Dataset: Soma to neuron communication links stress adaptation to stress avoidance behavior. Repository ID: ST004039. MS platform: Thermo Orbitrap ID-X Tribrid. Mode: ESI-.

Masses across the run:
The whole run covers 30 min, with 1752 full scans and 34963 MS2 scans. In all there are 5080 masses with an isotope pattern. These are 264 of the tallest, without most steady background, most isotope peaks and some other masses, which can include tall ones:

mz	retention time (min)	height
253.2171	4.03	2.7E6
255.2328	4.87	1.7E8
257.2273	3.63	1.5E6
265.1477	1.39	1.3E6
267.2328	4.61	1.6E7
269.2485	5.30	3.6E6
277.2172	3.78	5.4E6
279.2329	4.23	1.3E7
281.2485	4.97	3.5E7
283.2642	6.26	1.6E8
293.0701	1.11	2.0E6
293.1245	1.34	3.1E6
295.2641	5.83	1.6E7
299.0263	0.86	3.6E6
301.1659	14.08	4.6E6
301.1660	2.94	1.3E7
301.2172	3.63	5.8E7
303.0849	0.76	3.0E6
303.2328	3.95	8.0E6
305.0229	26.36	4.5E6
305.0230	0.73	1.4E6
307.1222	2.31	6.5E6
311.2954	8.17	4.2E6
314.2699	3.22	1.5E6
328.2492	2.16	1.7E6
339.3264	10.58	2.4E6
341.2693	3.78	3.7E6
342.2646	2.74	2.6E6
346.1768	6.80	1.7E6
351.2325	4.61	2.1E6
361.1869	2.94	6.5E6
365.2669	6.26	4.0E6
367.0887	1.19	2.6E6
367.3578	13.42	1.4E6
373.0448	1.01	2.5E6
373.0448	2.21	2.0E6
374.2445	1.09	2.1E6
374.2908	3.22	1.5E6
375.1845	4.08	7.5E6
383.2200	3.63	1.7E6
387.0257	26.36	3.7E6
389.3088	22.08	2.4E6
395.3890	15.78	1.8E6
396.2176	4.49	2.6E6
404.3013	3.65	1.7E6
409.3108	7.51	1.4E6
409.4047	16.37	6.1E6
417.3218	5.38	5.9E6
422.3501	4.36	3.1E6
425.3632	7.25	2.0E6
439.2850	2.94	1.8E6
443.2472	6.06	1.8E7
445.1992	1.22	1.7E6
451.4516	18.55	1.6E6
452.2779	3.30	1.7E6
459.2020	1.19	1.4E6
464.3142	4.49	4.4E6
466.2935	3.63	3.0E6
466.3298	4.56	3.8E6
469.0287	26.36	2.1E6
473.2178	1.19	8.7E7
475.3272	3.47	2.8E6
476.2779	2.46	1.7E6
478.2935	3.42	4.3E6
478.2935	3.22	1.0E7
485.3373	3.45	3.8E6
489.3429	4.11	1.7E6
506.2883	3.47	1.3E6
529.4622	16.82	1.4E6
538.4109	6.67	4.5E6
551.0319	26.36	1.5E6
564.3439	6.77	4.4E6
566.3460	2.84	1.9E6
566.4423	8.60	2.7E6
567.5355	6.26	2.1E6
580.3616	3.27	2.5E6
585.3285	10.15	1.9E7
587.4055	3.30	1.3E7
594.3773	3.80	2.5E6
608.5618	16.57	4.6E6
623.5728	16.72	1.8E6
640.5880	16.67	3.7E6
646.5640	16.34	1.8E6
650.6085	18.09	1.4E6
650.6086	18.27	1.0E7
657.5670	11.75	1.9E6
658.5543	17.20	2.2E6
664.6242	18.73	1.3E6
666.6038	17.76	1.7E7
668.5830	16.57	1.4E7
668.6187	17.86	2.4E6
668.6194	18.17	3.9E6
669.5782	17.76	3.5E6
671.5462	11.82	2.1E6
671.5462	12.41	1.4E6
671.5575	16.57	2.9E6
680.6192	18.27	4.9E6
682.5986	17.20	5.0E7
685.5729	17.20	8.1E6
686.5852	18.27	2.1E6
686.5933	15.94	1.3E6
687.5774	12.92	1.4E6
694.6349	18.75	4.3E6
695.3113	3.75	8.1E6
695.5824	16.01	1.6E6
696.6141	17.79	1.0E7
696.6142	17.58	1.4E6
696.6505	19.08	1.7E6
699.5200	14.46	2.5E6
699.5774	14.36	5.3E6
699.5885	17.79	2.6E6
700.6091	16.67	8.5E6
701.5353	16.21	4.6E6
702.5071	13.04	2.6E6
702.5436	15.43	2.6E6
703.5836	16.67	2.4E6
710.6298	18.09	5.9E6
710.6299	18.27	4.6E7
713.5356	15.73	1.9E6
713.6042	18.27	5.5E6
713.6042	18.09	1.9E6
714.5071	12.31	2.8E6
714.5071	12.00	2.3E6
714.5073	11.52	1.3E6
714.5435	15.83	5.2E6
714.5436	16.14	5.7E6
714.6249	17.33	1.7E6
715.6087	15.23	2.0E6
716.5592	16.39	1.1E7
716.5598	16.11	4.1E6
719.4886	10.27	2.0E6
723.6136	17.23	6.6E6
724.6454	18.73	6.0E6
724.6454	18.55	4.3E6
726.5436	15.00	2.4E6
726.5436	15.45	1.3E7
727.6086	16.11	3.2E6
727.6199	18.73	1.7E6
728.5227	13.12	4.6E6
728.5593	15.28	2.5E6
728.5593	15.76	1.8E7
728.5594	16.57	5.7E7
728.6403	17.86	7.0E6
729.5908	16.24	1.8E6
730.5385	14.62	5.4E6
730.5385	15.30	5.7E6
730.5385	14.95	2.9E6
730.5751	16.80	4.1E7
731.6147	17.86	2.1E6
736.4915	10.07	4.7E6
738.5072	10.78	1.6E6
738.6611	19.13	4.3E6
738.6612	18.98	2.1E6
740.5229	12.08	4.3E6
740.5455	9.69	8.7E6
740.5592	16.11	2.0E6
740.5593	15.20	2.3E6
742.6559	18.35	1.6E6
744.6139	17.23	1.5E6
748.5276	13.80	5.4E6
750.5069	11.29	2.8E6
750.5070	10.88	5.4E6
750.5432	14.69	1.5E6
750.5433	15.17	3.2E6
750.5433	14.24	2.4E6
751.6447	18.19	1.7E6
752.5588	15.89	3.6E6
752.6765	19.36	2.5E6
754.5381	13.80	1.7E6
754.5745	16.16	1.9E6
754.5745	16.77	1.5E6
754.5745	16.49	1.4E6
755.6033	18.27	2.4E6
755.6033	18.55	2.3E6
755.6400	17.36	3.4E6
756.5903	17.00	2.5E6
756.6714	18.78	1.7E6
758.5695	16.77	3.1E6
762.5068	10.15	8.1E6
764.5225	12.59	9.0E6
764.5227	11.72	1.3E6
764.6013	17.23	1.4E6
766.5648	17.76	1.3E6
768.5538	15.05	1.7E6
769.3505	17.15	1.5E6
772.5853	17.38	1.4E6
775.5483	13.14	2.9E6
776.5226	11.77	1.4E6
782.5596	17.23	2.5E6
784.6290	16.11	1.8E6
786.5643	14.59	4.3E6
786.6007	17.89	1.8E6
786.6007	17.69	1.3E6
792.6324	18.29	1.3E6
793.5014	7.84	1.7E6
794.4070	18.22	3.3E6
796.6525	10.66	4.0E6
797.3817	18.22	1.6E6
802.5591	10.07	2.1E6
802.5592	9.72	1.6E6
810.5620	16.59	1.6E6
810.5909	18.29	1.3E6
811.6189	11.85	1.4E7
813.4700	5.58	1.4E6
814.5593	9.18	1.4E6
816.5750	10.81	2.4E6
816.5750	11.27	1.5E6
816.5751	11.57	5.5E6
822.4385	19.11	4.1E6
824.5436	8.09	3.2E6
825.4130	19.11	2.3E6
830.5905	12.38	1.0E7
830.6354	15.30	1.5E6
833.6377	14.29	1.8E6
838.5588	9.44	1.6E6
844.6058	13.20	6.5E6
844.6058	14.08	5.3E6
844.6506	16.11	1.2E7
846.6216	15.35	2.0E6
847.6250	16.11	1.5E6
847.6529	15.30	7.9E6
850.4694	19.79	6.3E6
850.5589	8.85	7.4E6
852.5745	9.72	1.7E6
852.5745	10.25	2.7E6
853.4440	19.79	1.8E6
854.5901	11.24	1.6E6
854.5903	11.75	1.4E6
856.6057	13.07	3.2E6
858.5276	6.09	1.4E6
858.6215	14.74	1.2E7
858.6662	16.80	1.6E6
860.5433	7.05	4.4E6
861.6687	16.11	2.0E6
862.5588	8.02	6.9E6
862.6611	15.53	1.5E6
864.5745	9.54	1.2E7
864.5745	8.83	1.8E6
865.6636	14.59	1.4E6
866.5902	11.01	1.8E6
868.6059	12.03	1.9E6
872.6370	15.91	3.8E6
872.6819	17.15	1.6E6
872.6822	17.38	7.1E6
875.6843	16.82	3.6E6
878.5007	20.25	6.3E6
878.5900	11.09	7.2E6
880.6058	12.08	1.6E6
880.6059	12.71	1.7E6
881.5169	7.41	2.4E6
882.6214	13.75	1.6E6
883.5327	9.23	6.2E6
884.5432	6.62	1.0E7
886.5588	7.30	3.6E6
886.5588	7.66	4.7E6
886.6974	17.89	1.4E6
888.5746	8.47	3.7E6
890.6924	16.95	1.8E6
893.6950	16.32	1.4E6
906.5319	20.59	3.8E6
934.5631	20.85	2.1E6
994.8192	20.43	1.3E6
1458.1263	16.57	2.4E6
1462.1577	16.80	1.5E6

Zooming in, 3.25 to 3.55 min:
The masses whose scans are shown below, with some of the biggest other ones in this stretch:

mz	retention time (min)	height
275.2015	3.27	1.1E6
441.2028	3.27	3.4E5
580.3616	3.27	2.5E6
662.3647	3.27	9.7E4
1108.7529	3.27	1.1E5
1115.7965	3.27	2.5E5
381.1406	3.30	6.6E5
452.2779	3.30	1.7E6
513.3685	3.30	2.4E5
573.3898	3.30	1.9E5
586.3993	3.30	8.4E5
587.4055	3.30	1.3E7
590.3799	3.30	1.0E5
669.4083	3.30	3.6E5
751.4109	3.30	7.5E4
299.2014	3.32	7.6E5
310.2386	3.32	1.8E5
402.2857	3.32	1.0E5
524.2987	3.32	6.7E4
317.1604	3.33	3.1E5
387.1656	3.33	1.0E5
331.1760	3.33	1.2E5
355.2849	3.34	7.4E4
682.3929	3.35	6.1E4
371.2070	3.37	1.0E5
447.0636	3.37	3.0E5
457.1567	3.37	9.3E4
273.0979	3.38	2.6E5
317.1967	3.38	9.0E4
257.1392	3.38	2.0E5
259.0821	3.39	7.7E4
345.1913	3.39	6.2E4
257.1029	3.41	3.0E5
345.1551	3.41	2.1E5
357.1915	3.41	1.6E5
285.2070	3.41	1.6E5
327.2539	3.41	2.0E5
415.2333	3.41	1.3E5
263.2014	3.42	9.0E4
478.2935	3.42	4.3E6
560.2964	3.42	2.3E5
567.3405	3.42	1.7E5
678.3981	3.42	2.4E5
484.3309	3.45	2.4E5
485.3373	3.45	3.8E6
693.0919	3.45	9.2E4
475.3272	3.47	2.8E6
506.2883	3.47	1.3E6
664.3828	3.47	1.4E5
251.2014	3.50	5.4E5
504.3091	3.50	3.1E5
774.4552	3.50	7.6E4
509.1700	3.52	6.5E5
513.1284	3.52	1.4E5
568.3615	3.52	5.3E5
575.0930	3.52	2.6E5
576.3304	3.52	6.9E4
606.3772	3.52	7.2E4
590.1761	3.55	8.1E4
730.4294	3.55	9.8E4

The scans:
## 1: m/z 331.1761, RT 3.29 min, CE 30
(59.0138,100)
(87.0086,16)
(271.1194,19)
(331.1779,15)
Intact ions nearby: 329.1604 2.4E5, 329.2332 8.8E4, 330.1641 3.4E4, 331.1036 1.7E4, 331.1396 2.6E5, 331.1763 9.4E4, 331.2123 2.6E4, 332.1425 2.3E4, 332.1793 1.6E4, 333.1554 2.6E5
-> Composition C16H27O7-; not identified further. Estimated probability 0.98.
Annotated peaks: 59.0138 C2H3O2- | 87.0086 C3H3O3- | 271.1194 C13H19O6- | 331.1779 C16H27O7- precursor

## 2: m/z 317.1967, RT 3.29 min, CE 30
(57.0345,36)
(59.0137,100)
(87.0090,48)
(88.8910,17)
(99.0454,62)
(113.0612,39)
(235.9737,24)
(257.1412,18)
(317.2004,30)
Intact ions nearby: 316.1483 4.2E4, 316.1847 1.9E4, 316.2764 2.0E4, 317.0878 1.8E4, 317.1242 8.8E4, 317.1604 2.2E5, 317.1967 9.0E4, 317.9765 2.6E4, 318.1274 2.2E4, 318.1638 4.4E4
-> Composition C16H29O6-; not identified further. Estimated probability 0.98.
Annotated peaks: 57.0345 C3H5O- | 59.0137 C2H3O2- | 87.0090 C3H3O3- | 99.0454 C5H7O2- | 113.0612 C6H9O2- | 317.2004 C16H29O6- precursor

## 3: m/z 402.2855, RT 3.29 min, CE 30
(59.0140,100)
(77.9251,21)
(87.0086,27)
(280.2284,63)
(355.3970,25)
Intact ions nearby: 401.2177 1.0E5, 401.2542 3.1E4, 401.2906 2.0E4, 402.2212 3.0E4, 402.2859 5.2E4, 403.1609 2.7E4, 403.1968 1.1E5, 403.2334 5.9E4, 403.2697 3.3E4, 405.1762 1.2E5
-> Composition C21H40NO6-; not identified further. Estimated probability 0.94.
Annotated peaks: 59.0140 C2H3O2- | 87.0086 C3H3O3- | 280.2284 C17H30NO2-

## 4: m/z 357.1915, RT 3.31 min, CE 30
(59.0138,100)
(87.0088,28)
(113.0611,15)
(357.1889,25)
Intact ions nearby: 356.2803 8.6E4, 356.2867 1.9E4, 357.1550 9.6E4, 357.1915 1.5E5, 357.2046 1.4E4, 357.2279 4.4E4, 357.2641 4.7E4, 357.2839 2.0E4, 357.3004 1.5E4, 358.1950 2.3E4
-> Composition C18H29O7-; not identified further. Estimated probability 0.99.
Annotated peaks: 59.0138 C2H3O2- | 87.0088 C3H3O3- | 113.0611 C6H9O2- | 357.1889 C18H29O7- precursor

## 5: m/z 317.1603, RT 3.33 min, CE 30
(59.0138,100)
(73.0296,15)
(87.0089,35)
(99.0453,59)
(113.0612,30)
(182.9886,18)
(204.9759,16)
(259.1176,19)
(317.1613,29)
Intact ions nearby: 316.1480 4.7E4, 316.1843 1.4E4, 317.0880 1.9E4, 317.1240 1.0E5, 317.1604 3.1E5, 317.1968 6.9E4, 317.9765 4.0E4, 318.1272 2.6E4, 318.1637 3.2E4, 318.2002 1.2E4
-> Ion formula probably C15H25O7-. Estimated probability 0.84.
Annotated peaks: 59.0138 C2H3O2- | 73.0296 C3H5O2- | 87.0089 C3H3O3- | 99.0453 C5H7O2- | 113.0612 C6H9O2- | 317.1613 C15H25O7- precursor

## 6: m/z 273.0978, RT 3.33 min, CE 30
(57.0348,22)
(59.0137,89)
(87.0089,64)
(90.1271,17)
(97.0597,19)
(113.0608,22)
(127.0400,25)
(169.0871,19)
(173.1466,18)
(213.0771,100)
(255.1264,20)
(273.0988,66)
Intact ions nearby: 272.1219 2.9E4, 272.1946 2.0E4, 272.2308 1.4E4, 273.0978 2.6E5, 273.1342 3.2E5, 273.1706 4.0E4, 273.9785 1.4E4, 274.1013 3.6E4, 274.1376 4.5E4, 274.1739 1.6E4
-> Composition C12H17O7-; not identified further. Estimated probability 0.99.
Annotated peaks: 57.0348 C3H5O- | 59.0137 C2H3O2- | 87.0089 C3H3O3- | 113.0608 C6H9O2- | 127.0400 C6H7O3- | 169.0871 C9H13O3- | 213.0771 C10H13O5- | 273.0988 C12H17O7- precursor

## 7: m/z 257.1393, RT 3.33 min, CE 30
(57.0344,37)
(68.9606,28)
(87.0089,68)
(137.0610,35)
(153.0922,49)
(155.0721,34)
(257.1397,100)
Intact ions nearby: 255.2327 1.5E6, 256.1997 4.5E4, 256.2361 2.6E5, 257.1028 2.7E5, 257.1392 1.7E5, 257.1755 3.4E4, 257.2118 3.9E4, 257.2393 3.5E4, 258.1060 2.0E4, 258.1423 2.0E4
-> Composition C13H21O5-; not identified further. Estimated probability 0.97.
Annotated peaks: 57.0344 C3H5O- | 87.0089 C3H3O3- | 137.0610 C8H9O2- | 153.0922 C9H13O2- | 155.0721 C8H11O3- | 257.1397 C13H21O5- precursor

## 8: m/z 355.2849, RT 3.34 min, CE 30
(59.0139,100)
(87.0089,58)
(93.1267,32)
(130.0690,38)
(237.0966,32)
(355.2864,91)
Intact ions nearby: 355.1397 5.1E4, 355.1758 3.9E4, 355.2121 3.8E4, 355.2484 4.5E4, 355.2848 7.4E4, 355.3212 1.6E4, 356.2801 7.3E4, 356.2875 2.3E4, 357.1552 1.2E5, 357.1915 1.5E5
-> Composition C21H39O4-; not identified further. Estimated probability 0.98.
Annotated peaks: 59.0139 C2H3O2- | 87.0089 C3H3O3- | 355.2864 C21H39O4- precursor

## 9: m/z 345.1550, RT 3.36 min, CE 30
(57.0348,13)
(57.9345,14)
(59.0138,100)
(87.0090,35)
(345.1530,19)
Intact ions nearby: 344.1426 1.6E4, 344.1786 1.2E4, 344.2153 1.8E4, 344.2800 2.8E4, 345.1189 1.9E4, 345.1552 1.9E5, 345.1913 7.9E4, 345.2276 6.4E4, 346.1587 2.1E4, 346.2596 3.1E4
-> Composition C16H25O8-; not identified further. Estimated probability 0.92.
Annotated peaks: 57.0348 C3H5O- | 59.0138 C2H3O2- | 87.0090 C3H3O3- | 345.1530 C16H25O8- precursor

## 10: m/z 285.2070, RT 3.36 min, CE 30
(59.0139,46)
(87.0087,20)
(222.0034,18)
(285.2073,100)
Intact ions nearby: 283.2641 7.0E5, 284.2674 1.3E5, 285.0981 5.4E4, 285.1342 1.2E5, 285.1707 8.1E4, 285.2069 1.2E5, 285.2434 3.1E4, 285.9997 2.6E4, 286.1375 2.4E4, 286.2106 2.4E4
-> Composition C16H29O4-; not identified further. Estimated probability 0.94.
Annotated peaks: 59.0139 C2H3O2- | 87.0087 C3H3O3- | 285.2073 C16H29O4- precursor

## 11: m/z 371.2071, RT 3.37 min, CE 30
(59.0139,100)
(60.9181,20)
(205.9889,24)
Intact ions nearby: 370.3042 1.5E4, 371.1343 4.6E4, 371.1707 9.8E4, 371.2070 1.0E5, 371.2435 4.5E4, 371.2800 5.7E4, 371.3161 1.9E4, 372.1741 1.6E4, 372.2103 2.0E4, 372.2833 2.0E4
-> Composition C19H31O7-; not identified further. Estimated probability 0.94.
Annotated peaks: 59.0139 C2H3O2-

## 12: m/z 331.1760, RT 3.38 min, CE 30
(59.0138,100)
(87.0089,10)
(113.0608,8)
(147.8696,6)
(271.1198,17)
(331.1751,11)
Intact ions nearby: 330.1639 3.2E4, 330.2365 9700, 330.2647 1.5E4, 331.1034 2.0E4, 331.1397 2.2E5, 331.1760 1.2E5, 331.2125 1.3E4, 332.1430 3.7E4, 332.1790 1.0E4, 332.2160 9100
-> Composition C16H27O7-; not identified further. Estimated probability 0.98.
Annotated peaks: 59.0138 C2H3O2- | 87.0089 C3H3O3- | 113.0608 C6H9O2- | 331.1751 C16H27O7- precursor

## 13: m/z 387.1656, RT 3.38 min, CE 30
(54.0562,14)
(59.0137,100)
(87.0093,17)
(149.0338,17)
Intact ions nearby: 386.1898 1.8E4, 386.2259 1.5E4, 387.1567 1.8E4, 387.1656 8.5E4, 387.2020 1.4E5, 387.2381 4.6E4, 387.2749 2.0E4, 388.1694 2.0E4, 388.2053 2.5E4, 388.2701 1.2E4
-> Composition C18H27O9-; not identified further. Estimated probability 0.90.
Annotated peaks: 59.0137 C2H3O2- | 87.0093 C3H3O3-

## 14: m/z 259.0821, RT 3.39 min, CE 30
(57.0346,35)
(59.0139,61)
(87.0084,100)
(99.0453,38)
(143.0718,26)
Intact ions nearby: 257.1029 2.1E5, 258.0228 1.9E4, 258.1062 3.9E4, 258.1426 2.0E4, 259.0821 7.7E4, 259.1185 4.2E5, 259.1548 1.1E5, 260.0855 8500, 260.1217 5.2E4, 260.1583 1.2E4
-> Composition C11H15O7-; not identified further. Estimated probability 0.99.
Annotated peaks: 57.0346 C3H5O- | 59.0139 C2H3O2- | 87.0084 C3H3O3- | 99.0453 C5H7O2- | 143.0718 C7H11O3-

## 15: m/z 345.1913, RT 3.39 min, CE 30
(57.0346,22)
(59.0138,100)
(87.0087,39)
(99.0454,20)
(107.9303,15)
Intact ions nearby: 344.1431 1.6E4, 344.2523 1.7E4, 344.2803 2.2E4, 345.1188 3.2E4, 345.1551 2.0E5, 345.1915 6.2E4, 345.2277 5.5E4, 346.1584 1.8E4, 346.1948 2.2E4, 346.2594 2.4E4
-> Composition C17H29O7-; not identified further. Estimated probability 0.90.
Annotated peaks: 57.0346 C3H5O- | 59.0138 C2H3O2- | 87.0087 C3H3O3- | 99.0454 C5H7O2-

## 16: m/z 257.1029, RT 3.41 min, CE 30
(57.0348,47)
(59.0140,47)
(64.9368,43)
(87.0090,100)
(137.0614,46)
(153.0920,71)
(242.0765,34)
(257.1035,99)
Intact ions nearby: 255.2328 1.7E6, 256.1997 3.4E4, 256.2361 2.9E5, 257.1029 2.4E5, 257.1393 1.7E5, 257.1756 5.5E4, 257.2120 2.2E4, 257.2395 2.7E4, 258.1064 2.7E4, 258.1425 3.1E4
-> Composition C12H17O6-; not identified further. Estimated probability 0.99.
Annotated peaks: 57.0348 C3H5O- | 59.0140 C2H3O2- | 87.0090 C3H3O3- | 137.0614 C8H9O2- | 153.0920 C9H13O2- | 257.1035 C12H17O6- precursor

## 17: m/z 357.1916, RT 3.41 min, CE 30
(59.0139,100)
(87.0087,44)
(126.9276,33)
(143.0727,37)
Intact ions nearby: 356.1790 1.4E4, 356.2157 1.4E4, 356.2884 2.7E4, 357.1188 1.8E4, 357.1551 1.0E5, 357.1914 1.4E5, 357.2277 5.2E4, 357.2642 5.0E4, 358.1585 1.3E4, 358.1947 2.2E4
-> Composition C18H29O7-; not identified further. Estimated probability 0.91.
Annotated peaks: 59.0139 C2H3O2- | 87.0087 C3H3O3-

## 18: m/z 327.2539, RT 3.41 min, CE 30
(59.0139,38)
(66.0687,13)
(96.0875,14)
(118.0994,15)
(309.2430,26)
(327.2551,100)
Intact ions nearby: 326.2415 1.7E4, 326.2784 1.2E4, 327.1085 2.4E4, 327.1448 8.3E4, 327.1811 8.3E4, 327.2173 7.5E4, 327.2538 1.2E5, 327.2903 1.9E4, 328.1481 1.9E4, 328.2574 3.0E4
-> Composition C19H35O4-; not identified further. Estimated probability 0.99.
Annotated peaks: 59.0139 C2H3O2- | 309.2430 C19H33O3- | 327.2551 C19H35O4- precursor

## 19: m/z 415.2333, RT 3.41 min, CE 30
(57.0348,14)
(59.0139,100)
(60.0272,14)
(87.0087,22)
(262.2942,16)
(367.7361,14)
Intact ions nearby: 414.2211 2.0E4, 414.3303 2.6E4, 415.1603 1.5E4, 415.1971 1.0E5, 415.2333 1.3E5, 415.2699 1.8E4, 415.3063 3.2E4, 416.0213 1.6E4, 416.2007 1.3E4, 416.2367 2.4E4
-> Composition C21H35O8-; not identified further. Estimated probability 0.99.
Annotated peaks: 57.0348 C3H5O- | 59.0139 C2H3O2- | 87.0087 C3H3O3-

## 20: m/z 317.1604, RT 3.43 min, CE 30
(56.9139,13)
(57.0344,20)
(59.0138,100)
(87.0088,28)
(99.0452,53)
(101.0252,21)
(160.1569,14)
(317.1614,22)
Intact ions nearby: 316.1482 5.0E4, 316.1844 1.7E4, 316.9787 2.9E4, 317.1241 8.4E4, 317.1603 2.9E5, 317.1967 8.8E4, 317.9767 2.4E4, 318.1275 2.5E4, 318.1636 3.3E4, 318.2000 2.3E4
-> Composition C15H25O7-; not identified further. Estimated probability 0.94.
Annotated peaks: 57.0344 C3H5O- | 59.0138 C2H3O2- | 87.0088 C3H3O3- | 99.0452 C5H7O2- | 101.0252 C4H5O3- | 317.1614 C15H25O7- precursor

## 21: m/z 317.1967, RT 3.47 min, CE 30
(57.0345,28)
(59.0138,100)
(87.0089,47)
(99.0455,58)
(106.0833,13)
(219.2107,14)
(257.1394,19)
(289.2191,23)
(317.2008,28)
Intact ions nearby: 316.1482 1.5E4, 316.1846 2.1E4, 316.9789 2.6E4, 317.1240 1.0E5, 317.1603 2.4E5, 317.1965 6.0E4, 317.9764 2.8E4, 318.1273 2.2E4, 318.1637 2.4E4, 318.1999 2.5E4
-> Composition C16H29O6-; not identified further. Estimated probability 0.98.
Annotated peaks: 57.0345 C3H5O- | 59.0138 C2H3O2- | 87.0089 C3H3O3- | 99.0455 C5H7O2- | 257.1394 C13H21O5-

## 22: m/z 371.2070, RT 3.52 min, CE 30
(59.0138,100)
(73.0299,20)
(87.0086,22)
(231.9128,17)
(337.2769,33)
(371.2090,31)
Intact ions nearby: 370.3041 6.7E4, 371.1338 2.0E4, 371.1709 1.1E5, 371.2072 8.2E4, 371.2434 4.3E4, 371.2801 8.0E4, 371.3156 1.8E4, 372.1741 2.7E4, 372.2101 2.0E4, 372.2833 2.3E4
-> Composition C19H31O7-; not identified further. Estimated probability 0.97.
Annotated peaks: 59.0138 C2H3O2- | 73.0299 C3H5O2- | 87.0086 C3H3O3- | 371.2090 C19H31O7- precursor

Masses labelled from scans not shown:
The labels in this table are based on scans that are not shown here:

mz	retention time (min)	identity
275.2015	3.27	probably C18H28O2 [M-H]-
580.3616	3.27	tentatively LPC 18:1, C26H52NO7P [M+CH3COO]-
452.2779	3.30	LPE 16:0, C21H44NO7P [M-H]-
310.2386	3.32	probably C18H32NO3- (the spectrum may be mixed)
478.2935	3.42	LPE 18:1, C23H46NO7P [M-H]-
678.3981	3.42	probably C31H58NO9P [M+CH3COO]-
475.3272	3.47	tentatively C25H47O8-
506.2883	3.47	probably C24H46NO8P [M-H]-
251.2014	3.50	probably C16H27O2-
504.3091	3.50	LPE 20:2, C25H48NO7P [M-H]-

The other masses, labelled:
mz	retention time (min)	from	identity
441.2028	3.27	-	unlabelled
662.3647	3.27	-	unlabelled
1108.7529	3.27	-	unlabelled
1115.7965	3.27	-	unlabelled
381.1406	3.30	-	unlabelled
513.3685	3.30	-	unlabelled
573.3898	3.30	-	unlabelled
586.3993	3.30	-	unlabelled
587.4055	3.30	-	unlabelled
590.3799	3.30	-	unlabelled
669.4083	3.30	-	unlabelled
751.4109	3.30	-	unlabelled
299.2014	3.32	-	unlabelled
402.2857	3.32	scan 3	C21H40NO6-
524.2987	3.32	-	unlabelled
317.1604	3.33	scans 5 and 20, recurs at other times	tentatively C15H25O7- (perhaps background, or a peak's tail)
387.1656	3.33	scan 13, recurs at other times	C18H27O9- (perhaps background, or a peak's tail)
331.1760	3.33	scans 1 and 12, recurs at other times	C16H27O7- (perhaps background, or a peak's tail)
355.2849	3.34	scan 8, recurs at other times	C21H39O4- (perhaps background, or a peak's tail)
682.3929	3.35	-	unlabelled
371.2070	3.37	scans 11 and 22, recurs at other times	C19H31O7- (perhaps background, or a peak's tail)
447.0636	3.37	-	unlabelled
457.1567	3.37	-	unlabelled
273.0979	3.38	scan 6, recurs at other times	C12H17O7- (perhaps background, or a peak's tail)
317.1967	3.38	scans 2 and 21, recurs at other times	C16H29O6- (perhaps background, or a peak's tail)
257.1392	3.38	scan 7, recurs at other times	C13H21O5- (perhaps background, or a peak's tail)
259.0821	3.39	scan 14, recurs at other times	C11H15O7- (perhaps background, or a peak's tail)
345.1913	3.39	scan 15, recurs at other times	C17H29O7- (perhaps background, or a peak's tail)
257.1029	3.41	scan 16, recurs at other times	C12H17O6- (perhaps background, or a peak's tail)
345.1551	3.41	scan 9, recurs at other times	C16H25O8- (perhaps background, or a peak's tail)
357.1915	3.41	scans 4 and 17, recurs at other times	C18H29O7- (perhaps background, or a peak's tail)
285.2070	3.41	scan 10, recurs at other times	C16H29O4- (perhaps background, or a peak's tail)
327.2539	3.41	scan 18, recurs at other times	C19H35O4- (perhaps background, or a peak's tail)
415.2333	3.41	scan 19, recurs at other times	C21H35O8- (perhaps background, or a peak's tail)
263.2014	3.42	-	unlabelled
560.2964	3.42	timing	probably [M-H+CH3COONa]- of the molecule that gives 478.2935 (LPE 18:1)
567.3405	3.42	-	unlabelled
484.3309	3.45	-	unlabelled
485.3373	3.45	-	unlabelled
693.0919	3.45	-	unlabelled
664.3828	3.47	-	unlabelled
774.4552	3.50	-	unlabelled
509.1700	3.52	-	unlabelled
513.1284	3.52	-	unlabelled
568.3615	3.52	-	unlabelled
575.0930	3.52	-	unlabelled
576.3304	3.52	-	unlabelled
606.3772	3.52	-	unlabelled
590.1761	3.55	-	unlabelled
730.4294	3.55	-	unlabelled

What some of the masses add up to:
- At 3.42 min, 2 masses probably come from one molecule, LPE 18:1 (C23H46NO7P): 478.2935 [M-H]- and 560.2964 [M-H+CH3COONa]-.